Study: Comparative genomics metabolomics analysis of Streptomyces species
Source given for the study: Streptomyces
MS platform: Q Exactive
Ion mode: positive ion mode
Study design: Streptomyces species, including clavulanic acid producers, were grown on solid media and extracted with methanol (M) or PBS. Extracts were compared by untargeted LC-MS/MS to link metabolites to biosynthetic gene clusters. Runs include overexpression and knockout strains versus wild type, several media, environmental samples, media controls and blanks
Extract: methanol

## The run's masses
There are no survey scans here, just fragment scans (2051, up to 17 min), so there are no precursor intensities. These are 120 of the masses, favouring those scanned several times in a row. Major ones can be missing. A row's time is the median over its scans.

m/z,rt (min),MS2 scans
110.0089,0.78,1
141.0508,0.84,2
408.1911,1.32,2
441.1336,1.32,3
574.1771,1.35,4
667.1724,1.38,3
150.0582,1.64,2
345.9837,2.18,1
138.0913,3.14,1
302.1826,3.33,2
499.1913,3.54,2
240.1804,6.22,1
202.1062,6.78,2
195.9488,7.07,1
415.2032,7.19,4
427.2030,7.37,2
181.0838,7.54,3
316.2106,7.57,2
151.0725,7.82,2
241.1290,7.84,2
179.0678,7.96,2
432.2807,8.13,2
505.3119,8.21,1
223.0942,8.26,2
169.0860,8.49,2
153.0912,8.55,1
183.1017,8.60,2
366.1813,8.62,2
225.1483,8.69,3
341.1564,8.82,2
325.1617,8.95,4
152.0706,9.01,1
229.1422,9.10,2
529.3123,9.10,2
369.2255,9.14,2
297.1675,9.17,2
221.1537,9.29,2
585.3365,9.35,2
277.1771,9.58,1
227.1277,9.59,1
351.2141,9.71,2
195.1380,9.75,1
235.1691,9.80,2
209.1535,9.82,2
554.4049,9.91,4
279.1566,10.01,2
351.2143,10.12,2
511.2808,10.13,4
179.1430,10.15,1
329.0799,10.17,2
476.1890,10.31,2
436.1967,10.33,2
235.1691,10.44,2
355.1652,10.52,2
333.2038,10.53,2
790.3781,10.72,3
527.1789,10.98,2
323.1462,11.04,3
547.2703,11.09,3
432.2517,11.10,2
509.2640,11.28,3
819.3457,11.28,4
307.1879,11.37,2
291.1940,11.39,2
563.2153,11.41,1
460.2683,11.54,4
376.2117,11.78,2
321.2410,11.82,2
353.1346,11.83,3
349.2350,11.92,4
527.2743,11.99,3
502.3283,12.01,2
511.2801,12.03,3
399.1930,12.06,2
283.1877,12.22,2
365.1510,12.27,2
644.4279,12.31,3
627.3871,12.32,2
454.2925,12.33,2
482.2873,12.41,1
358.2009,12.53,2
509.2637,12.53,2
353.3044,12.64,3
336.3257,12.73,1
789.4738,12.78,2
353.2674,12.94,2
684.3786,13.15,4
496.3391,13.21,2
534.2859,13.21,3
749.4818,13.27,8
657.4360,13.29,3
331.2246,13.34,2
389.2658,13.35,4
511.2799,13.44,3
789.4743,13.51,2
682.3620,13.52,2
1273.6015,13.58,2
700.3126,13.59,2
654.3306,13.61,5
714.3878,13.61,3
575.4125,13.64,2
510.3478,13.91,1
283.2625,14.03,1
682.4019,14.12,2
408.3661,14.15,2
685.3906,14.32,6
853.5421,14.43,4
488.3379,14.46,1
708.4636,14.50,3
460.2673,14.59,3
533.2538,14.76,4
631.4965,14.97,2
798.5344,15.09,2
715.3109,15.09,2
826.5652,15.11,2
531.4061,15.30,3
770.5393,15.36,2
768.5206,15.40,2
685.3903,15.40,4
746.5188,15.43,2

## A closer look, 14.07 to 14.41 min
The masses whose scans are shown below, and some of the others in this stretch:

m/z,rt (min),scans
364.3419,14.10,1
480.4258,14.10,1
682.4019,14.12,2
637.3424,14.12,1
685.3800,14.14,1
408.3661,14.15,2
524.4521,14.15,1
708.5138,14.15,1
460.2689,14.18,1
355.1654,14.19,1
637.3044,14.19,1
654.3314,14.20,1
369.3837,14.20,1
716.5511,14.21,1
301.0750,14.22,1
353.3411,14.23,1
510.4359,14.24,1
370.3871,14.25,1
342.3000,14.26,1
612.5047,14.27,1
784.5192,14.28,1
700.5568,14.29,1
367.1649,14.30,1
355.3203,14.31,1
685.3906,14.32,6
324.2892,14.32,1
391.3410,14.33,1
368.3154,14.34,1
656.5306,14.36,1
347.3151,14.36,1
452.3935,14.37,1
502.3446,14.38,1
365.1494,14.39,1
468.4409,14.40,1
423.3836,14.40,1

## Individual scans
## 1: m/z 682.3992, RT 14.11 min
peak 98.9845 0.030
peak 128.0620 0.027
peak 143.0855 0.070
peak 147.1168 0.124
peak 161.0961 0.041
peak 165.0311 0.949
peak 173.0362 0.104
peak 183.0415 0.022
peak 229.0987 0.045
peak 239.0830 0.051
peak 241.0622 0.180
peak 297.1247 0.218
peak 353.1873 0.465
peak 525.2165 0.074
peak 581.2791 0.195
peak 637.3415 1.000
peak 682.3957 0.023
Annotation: Neutral losses: C2H7N to 637.3415. Low-mass fragments fit 147.1168 C11H15+, 143.0855 C11H11+. No formula scored well. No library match.

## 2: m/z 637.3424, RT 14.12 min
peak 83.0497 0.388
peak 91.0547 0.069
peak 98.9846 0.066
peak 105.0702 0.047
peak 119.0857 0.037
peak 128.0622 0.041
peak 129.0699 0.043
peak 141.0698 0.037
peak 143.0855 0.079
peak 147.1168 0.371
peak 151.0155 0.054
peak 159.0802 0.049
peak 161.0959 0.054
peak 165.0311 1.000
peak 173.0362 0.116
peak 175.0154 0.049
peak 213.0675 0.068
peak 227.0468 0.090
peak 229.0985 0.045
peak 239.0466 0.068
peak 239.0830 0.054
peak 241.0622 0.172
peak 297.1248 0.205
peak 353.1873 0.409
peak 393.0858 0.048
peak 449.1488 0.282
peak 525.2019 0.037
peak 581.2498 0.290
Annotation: Low-mass fragments fit 147.1168 C11H15+, 143.0855 C11H11+, 91.0547 C7H7+, 83.0497 C5H7O+. No formula scored well. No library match.

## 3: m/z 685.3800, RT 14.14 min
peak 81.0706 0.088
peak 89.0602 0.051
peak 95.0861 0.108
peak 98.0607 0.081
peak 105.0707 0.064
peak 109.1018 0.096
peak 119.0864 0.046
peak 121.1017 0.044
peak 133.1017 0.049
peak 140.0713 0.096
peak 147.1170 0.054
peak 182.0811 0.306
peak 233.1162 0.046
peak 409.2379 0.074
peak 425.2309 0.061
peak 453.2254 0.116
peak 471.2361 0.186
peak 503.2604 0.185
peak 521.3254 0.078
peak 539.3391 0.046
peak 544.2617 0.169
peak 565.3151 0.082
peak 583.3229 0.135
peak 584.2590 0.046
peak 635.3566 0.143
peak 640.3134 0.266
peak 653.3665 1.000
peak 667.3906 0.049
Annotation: Low-mass fragments fit 147.1170 C11H15+, 140.0713 C7H10NO2+, 109.1018 C8H13+, 105.0707 C8H9+, 98.0607 C5H8NO+, 95.0861 C7H11+, 89.0602 C4H9O2+, 81.0706 C6H9+. No formula scored well. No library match.

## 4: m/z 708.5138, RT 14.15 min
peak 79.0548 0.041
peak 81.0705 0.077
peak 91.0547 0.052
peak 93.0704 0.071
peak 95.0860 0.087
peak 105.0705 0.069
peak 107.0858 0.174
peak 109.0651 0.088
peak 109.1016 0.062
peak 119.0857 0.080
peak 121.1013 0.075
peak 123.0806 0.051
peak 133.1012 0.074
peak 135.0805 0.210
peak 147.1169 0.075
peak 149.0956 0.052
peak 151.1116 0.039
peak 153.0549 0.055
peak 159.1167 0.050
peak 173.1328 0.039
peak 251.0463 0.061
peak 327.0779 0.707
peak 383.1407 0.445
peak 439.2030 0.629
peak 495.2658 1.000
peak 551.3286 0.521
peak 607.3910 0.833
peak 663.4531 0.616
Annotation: Low-mass fragments fit 153.0549 C8H9O3+, 147.1169 C11H15+, 135.0805 C9H11O+, 133.1012 C10H13+, 123.0806 C8H11O+, 121.1013 C9H13+, 119.0857 C9H11+, 109.1016 C8H13+, 109.0651 C7H9O+, 107.0858 C8H11+, 105.0705 C8H9+, 95.0860 C7H11+, 93.0704 C7H9+, 91.0547 C7H7+, 81.0705 C6H9+. No formula scored well. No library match.

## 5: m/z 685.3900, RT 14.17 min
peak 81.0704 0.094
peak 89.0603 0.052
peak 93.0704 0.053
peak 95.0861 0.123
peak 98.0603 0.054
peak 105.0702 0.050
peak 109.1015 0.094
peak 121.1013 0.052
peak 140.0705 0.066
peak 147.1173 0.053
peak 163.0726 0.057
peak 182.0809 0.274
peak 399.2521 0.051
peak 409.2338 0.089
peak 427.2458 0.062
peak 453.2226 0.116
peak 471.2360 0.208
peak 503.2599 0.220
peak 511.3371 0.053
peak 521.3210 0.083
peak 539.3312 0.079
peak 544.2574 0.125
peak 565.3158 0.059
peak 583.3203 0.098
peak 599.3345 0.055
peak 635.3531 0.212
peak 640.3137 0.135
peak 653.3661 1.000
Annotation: Best ion formula, uncertain: C37H58NaO10+. A better scan would help confirm this. Estimated probability 0.70.
Fragment ions:
653.3661 C36H54NaO9+ (loss of CH4O)
471.2360 C25H36NaO7+
427.2458 C24H36NaO5+
399.2521 C23H36NaO4+
163.0726 C8H12NaO2+
147.1173 C11H15+
121.1013 C9H13+
109.1015 C8H13+
105.0702 C8H9+
95.0861 C7H11+
93.0704 C7H9+
81.0704 C6H9+

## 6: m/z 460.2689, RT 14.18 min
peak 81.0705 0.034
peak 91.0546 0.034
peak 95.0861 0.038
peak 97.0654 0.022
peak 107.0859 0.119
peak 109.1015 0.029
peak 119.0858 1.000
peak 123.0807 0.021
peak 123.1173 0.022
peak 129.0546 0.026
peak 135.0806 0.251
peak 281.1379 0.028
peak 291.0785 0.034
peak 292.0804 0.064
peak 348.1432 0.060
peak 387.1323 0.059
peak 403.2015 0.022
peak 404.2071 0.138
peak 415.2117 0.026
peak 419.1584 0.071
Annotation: Likely formula C25H35N5O2 ([M+Na]+, ion C25H35N5NaO2+). A better scan would help confirm this. Estimated probability 0.78.
Candidates for C25H35N5O2 [M+Na]+, with the chance of each:
N=C(N)c1ccc(OCCCC2CCN(CCCOc3ccc(C(=N)N)cc3)CC2)cc1 (0.12)
something else (0.88)
Fragment ions:
404.2071 C21H27N5NaO2+ (loss of C4H8)
348.1432 C17H19N5NaO2+
292.0804 C13H11N5NaO2+
135.0806 C9H11O+
119.0858 C9H11+
107.0859 C8H11+

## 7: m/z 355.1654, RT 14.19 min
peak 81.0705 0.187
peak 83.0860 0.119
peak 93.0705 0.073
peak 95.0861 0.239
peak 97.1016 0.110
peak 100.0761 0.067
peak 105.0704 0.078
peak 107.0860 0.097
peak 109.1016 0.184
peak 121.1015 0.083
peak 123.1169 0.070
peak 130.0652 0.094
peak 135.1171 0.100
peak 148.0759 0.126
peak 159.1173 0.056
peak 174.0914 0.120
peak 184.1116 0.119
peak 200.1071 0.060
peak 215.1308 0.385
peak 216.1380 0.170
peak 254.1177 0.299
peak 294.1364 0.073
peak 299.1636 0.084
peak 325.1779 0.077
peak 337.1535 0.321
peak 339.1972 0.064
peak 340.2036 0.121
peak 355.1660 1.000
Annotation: Best ion formula, uncertain: C20H23N2O4+. Estimated probability 0.61.
Fragment ions:
355.1660 C20H23N2O4+ (precursor)
294.1364 C18H18N2O2+•
254.1177 C16H16NO2+
216.1380 C14H18NO+
215.1308 C14H17NO+•
200.1071 C13H14NO+
184.1116 C13H14N+
174.0914 C11H12NO+
159.1173 C12H15+
148.0759 C9H10NO+
135.1171 C10H15+
130.0652 C9H8N+
123.1169 C9H15+
121.1015 C9H13+
109.1016 C8H13+
107.0860 C8H11+
105.0704 C8H9+
100.0761 C5H10NO+
97.1016 C7H13+
95.0861 C7H11+
93.0705 C7H9+
83.0860 C6H11+
81.0705 C6H9+

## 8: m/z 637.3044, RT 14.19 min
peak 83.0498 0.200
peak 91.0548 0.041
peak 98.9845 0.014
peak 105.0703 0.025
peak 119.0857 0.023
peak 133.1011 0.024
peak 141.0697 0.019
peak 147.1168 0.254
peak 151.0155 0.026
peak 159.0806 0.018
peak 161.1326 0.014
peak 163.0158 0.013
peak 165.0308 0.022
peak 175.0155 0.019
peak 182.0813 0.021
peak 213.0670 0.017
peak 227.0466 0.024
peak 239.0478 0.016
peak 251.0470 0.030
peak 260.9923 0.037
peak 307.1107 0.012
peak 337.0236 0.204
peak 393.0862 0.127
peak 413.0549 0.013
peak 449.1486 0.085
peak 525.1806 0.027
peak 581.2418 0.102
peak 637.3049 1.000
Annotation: Best ion formula, uncertain: C33H51O8P2+. This ion alone may not settle the call. Estimated probability 0.73.
Fragment ions:
637.3049 C33H51O8P2+ (precursor)
525.1806 C25H35O8P2+
449.1486 C19H31O8P2+
413.0549 C17H19O8P2+
393.0862 C15H23O8P2+
337.0236 C11H15O8P2+
307.1107 C16H20O4P+
260.9923 C5H11O8P2+
251.0470 C12H12O4P+
239.0478 C11H12O4P+
227.0466 C10H12O4P+
175.0155 C6H8O4P+
165.0308 C5H10O4P+
163.0158 C5H8O4P+
161.1326 C12H17+
159.0806 C11H11O+
151.0155 C4H8O4P+
147.1168 C11H15+
141.0697 C11H9+
133.1011 C10H13+
119.0857 C9H11+
105.0703 C8H9+
98.9845 H4O4P+
91.0548 C7H7+
83.0498 C5H7O+

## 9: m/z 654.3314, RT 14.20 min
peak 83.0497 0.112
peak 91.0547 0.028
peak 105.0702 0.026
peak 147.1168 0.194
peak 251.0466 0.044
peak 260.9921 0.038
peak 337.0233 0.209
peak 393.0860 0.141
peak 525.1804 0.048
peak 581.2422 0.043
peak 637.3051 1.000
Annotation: [M+NH4]+ of C33H50O8P2; best candidate, uncertain: CC(C)(C)c1ccc(OP2(=O)OCC3(CO2)COP(=O)(Oc2ccc(C(C)(C)C)cc2C(C)(C)C)OC3)c(C(C)(C)C)c1. Estimated probability 0.61.
Candidates for C33H50O8P2 [M+NH4]+, with the chance of each:
CC(C)(C)c1ccc(OP2(=O)OCC3(CO2)COP(=O)(Oc2ccc(C(C)(C)C)cc2C(C)(C)C)OC3)c(C(C)(C)C)c1 (0.61)
something else (0.39)
Fragment ions:
637.3051 C33H51O8P2+ (loss of NH3)
581.2422 C29H43O8P2+ (loss of C4H11N)
525.1804 C25H35O8P2+
393.0860 C15H23O8P2+
337.0233 C11H15O8P2+
251.0466 C12H12O4P+
147.1168 C11H15+
83.0497 C5H7O+

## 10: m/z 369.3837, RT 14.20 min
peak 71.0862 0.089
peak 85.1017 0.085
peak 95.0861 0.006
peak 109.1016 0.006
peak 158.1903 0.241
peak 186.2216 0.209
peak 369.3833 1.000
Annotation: [M+H]+ of C23H48N2O; probably 1-decyl-3-dodecylurea, CCCCCCCCCCCCNC(=O)NCCCCCCCCCC or a near isomer. Estimated probability 0.73. Class: Organic carbonic acids and derivatives.
Fragment ions:
369.3833 C23H49N2O+ (precursor)
186.2216 C12H28N+
158.1903 C10H24N+
85.1017 C6H13+
71.0862 C5H11+

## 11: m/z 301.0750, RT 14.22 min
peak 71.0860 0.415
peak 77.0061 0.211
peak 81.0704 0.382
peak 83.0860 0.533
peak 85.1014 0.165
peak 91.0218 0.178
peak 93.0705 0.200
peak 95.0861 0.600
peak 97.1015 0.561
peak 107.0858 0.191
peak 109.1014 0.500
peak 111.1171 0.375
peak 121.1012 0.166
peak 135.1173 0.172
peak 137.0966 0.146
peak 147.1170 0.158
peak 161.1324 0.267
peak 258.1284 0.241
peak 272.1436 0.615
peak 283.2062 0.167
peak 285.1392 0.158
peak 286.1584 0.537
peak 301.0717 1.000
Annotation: Low-mass fragments fit 161.1324 C12H17+, 147.1170 C11H15+, 137.0966 C9H13O+, 135.1173 C10H15+, 121.1012 C9H13+, 111.1171 C8H15+, 109.1014 C8H13+, 107.0858 C8H11+, 97.1015 C7H13+, 95.0861 C7H11+, 93.0705 C7H9+, 85.1014 C6H13+, 83.0860 C6H11+, 81.0704 C6H9+, 71.0860 C5H11+. No formula scored well. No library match.

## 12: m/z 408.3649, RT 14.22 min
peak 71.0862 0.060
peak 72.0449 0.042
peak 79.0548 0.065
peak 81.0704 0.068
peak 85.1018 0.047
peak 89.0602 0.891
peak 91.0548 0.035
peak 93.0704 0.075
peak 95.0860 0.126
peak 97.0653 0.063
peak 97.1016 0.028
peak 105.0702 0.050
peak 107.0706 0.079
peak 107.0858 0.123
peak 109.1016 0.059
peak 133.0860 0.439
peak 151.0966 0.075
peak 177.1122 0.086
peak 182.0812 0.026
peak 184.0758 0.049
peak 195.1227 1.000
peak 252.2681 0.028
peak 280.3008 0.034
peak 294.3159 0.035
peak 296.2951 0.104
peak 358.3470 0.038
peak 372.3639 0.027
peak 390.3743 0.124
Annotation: Low-mass fragments fit 133.0860 C6H13O3+, 109.1016 C8H13+, 107.0858 C8H11+, 107.0706 C4H11O3+, 105.0702 C8H9+, 97.0653 C6H9O+, 95.0860 C7H11+, 93.0704 C7H9+, 89.0602 C4H9O2+, 81.0704 C6H9+, 79.0548 C6H7+, 71.0862 C5H11+. Often a marker: 133.0860 (polyethylene glycol unit), 89.0602 (polyethylene glycol unit); isomers are possible. No formula scored well. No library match.

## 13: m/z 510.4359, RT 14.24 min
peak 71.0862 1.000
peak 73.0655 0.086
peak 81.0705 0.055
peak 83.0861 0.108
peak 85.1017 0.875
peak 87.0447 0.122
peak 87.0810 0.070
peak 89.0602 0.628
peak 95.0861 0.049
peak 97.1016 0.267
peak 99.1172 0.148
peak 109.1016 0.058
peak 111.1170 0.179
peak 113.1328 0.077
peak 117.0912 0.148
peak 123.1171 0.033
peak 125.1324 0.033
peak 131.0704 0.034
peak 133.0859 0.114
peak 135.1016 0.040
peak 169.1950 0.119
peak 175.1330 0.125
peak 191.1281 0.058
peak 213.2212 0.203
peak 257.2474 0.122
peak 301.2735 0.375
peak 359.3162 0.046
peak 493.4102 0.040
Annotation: [M+NH4]+ of C27H56O7; a weak lead is CCCCCCCCCCCCCCCOCCOCCOCCOCCOCCOCCO or something close to it. Estimated probability 0.52. Class: Organooxygen compounds.
Candidates for C27H56O7 [M+NH4]+, with the chance of each:
CCCCCCCCCCCCCCCOCCOCCOCCOCCOCCOCCO (0.36)
CCCCCCCCCCCCOCCOCCOCCOCCOCCOCCOC(C)C (0.05)
something else (0.59)
Fragment ions:
493.4102 C27H57O7+ (loss of NH3)
257.2474 C16H33O2+
213.2212 C14H29O+
191.1281 C9H19O4+
175.1330 C9H19O3+
169.1950 C12H25+
117.0912 C6H13O2+
113.1328 C8H17+
111.1170 C8H15+
109.1016 C8H13+
99.1172 C7H15+
97.1016 C7H13+
95.0861 C7H11+
87.0810 C5H11O+
87.0447 C4H7O2+
85.1017 C6H13+
83.0861 C6H11+
81.0705 C6H9+
73.0655 C4H9O+
71.0862 C5H11+

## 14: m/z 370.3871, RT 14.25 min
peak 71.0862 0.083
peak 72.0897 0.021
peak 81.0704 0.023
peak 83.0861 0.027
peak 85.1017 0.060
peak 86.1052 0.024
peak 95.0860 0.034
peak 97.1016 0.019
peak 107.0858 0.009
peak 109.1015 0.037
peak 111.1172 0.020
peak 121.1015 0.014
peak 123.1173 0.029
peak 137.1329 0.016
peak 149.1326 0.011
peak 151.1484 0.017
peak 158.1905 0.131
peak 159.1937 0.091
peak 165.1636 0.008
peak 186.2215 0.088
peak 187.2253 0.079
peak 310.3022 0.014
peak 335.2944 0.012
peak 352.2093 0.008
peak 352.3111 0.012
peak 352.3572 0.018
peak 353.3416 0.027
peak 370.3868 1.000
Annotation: [M+H]+ of C23H48N2O; a weak lead is 1-decyl-3-dodecylurea, CCCCCCCCCCCCNC(=O)NCCCCCCCCCC or something close to it. Estimated probability 0.65. Class: Organic carbonic acids and derivatives. The selected precursor is its M+1 isotope peak.

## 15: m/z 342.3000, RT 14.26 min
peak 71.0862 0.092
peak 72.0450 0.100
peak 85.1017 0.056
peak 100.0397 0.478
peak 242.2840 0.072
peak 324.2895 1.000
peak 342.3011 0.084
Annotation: [M+H]+ of C20H39NO3; probably 4-(hexadecylamino)-4-oxobutanoic acid, CCCCCCCCCCCCCCCCNC(=O)CCC(=O)O or a near isomer. Estimated probability 0.72.
Fragment ions:
342.3011 C20H40NO3+ (precursor)
324.2895 C20H38NO2+ (loss of H2O)
242.2840 C16H36N+
100.0397 C4H6NO2+
85.1017 C6H13+
72.0450 C3H6NO+
71.0862 C5H11+

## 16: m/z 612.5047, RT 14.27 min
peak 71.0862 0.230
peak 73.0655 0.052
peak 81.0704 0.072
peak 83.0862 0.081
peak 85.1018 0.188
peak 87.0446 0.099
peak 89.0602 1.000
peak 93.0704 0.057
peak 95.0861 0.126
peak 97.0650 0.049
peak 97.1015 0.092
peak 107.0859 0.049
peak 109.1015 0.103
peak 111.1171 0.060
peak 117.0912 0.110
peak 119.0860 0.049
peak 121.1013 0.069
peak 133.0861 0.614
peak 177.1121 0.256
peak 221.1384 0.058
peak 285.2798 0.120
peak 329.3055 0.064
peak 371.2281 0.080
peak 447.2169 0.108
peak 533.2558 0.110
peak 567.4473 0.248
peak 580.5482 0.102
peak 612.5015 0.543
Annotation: Neutral losses: C2H7N to 567.4473. Low-mass fragments fit 133.0861 C6H13O3+, 121.1013 C9H13+, 117.0912 C6H13O2+, 111.1171 C8H15+, 109.1015 C8H13+, 97.1015 C7H13+, 95.0861 C7H11+, 93.0704 C7H9+, 89.0602 C4H9O2+, 87.0446 C4H7O2+, 85.1018 C6H13+, 83.0862 C6H11+, 81.0704 C6H9+, 73.0655 C4H9O+, 71.0862 C5H11+. Often a marker: 133.0861 (polyethylene glycol unit), 89.0602 (polyethylene glycol unit); isomers are possible. No formula scored well. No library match.

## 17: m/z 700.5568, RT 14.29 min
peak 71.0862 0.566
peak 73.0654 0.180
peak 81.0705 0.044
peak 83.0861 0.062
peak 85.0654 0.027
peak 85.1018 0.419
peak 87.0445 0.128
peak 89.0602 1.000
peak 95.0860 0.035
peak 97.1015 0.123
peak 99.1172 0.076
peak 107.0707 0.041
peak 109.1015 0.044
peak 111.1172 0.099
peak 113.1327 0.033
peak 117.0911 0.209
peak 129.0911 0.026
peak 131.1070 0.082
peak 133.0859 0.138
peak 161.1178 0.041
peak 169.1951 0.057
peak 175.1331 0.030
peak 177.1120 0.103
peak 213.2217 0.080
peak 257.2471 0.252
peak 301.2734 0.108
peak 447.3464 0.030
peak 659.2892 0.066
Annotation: [M+NH4]+ of C36H74O11; a weak lead is CCCCCCCCCCCCCCCCOCCOCCOCCOCCOCCOCCOCCOCCOCCOCCO or something close to it. Estimated probability 0.52. Class: Organooxygen compounds.
Fragment ions:
301.2734 C18H37O3+
213.2217 C14H29O+
177.1120 C8H17O4+
169.1951 C12H25+
161.1178 C8H17O3+
133.0859 C6H13O3+
131.1070 C7H15O2+
117.0911 C6H13O2+
111.1172 C8H15+
109.1015 C8H13+
107.0707 C4H11O3+
99.1172 C7H15+
97.1015 C7H13+
89.0602 C4H9O2+
87.0445 C4H7O2+
85.1018 C6H13+
83.0861 C6H11+
81.0705 C6H9+
73.0654 C4H9O+
71.0862 C5H11+

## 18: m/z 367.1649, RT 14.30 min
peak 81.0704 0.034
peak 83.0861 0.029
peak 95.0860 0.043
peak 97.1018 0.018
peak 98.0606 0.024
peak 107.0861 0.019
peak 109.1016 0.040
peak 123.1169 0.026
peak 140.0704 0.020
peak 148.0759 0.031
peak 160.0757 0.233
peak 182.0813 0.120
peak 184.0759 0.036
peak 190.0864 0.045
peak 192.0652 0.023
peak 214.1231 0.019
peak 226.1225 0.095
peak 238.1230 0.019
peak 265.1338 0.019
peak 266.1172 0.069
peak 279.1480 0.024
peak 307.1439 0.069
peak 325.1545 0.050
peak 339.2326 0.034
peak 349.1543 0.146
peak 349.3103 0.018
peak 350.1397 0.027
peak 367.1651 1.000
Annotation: Likely formula C21H22N2O4 ([M+H]+, ion C21H23N2O4+). Estimated probability 0.92.
Candidates for C21H22N2O4 [M+H]+, with the chance of each:
Speradine a, CC(=O)C1=C(O)C2C3C4C(=O)N(C)c5cccc(c54)CC3C(C)(C)N2C1=O (0.23)
something else (0.77)
Fragment ions:
367.1651 C21H23N2O4+ (precursor)
350.1397 C21H20NO4+ (loss of NH3)
349.1543 C21H21N2O3+ (loss of H2O)
325.1545 C19H21N2O3+ (loss of C2H2O)
307.1439 C19H19N2O2+ (loss of C2H4O2)
266.1172 C17H16NO2+
265.1338 C17H17N2O+
238.1230 C16H16NO+
226.1225 C15H16NO+
214.1231 C14H16NO+
192.0652 C10H10NO3+
190.0864 C11H12NO2+
184.0759 C12H10NO+
182.0813 C9H12NO3+
160.0757 C10H10NO+
148.0759 C9H10NO+
140.0704 C7H10NO2+
123.1169 C9H15+
109.1016 C8H13+
107.0861 C8H11+
98.0606 C5H8NO+
97.1018 C7H13+
95.0860 C7H11+
83.0861 C6H11+
81.0704 C6H9+

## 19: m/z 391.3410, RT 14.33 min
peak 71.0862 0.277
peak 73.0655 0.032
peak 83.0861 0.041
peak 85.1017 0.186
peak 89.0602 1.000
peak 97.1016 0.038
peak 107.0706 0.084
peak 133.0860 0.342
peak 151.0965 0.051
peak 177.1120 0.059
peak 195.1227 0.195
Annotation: [M+H]+ of C22H46O5; a weak lead is 2-[2-[2-(2-tetradecoxyethoxy)ethoxy]ethoxy]ethanol, CCCCCCCCCCCCCCOCCOCCOCCOCCO or something close to it. Estimated probability 0.64. Class: Organooxygen compounds.
Fragment ions:
195.1227 C8H19O5+
151.0965 C6H15O4+
107.0706 C4H11O3+
85.1017 C6H13+
83.0861 C6H11+
71.0862 C5H11+

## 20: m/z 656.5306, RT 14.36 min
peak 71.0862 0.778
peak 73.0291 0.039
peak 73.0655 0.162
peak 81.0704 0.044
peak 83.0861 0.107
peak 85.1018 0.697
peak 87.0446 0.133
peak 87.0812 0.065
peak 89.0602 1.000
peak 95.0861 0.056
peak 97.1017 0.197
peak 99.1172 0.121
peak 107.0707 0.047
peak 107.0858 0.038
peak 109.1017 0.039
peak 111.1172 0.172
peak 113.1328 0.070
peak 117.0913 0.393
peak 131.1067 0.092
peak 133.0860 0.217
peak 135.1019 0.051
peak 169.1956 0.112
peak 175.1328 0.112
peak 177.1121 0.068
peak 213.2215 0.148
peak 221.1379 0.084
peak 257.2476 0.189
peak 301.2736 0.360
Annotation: [M+NH4]+ of C34H70O10; a weak lead is CCCCCCCCCCCCCCCCOCCOCCOCCOCCOCCOCCOCCOCCOCCO or something close to it. Estimated probability 0.52. Class: Organooxygen compounds.
Fragment ions:
301.2736 C18H37O3+
257.2476 C16H33O2+
213.2215 C14H29O+
175.1328 C9H19O3+
169.1956 C12H25+
135.1019 C6H15O3+
131.1067 C7H15O2+
117.0913 C6H13O2+
113.1328 C8H17+
111.1172 C8H15+
107.0707 C4H11O3+
99.1172 C7H15+
97.1017 C7H13+
95.0861 C7H11+
87.0812 C5H11O+
87.0446 C4H7O2+
85.1018 C6H13+
83.0861 C6H11+
81.0704 C6H9+
73.0655 C4H9O+
71.0862 C5H11+

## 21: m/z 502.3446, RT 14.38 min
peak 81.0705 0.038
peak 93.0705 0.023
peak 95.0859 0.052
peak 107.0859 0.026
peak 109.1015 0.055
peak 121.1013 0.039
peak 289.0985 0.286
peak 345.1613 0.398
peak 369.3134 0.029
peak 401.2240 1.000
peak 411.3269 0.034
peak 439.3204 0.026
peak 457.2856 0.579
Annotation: Low-mass fragments fit 109.1015 C8H13+, 95.0859 C7H11+. No formula scored well. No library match.

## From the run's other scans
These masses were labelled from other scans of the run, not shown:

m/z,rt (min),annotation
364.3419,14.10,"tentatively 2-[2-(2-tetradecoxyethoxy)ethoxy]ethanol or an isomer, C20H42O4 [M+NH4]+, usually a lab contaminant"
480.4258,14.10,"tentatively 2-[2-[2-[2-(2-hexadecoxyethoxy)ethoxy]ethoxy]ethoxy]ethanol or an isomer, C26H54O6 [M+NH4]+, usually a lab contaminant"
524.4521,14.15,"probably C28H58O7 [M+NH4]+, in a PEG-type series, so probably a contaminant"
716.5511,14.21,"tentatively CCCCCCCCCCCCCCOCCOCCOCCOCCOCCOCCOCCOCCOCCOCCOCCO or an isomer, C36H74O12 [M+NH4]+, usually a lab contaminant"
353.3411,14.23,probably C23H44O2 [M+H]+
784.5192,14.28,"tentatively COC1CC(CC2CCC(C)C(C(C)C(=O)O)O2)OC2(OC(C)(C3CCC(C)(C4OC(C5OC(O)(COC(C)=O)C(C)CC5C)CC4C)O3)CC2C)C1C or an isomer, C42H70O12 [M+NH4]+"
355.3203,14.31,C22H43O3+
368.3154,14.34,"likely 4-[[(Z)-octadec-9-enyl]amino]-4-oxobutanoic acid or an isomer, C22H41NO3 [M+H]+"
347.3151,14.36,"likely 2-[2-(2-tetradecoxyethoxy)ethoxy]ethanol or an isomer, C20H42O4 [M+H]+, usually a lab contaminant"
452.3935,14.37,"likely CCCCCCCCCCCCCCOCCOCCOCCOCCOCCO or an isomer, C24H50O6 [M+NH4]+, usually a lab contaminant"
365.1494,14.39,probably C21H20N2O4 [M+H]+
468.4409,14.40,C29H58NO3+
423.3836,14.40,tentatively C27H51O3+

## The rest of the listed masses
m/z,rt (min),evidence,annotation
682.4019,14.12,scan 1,not assigned
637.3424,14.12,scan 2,not assigned
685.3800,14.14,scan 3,not assigned
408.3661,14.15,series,"probably a PEG-type polymer or detergent, in a series with steps of C2H4O"
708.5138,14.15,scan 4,not assigned
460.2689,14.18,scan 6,probably C25H35N5O2 [M+Na]+
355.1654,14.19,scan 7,tentatively C20H23N2O4+
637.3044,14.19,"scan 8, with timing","probably [M+H]+ of the molecule that gives 654.3314 (C33H50O8P2), usually a lab contaminant"
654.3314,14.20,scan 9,"tentatively CC(C)(C)c1ccc(OP2(=O)OCC3(CO2)COP(=O)(Oc2ccc(C(C)(C)C)cc2C(C)(C)C)OC3)c(C(C)(C)C)c1, C33H50O8P2 [M+NH4]+, usually a lab contaminant"
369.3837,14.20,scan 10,"likely 1-decyl-3-dodecylurea or an isomer, C23H48N2O [M+H]+, usually a lab contaminant"
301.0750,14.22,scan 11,not assigned
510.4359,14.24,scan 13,"tentatively CCCCCCCCCCCCCCCOCCOCCOCCOCCOCCOCCO or an isomer, C27H56O7 [M+NH4]+, usually a lab contaminant"
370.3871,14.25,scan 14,perhaps an isotope peak of C23H49N2O+
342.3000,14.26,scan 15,"likely 4-(hexadecylamino)-4-oxobutanoic acid or an isomer, C20H39NO3 [M+H]+"
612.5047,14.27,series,"probably a PEG-type polymer or detergent, in a series with steps of C2H4O"
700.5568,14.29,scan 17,"tentatively CCCCCCCCCCCCCCCCOCCOCCOCCOCCOCCOCCOCCOCCOCCOCCO or an isomer, C36H74O11 [M+NH4]+, usually a lab contaminant"
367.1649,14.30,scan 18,probably C21H22N2O4 [M+H]+
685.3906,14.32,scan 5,tentatively C37H58NaO10+
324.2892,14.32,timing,probably [M+H-H2O]+ of the molecule that gives 342.3000 (likely 4-(hexadecylamino)-4-oxobutanoic acid or an isomer)
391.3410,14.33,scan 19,"tentatively 2-[2-[2-(2-tetradecoxyethoxy)ethoxy]ethoxy]ethanol or an isomer, C22H46O5 [M+H]+, usually a lab contaminant"
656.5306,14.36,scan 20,"tentatively CCCCCCCCCCCCCCCCOCCOCCOCCOCCOCCOCCOCCOCCOCCO or an isomer, C34H70O10 [M+NH4]+, usually a lab contaminant"
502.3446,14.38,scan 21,not assigned

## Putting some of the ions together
- At 14.20 min, 2 masses probably come from one molecule, tentatively CC(C)(C)c1ccc(OP2(=O)OCC3(CO2)COP(=O)(Oc2ccc(C(C)(C)C)cc2C(C)(C)C)OC3)c(C(C)(C)C)c1 (C33H50O8P2), usually a lab contaminant: 654.3314 [M+NH4]+ and 637.3044 [M+H]+.
- At 14.26 min, 2 masses probably come from one molecule, likely 4-(hexadecylamino)-4-oxobutanoic acid or an isomer (C20H39NO3): 342.3000 [M+H]+ and 324.2892 [M+H-H2O]+.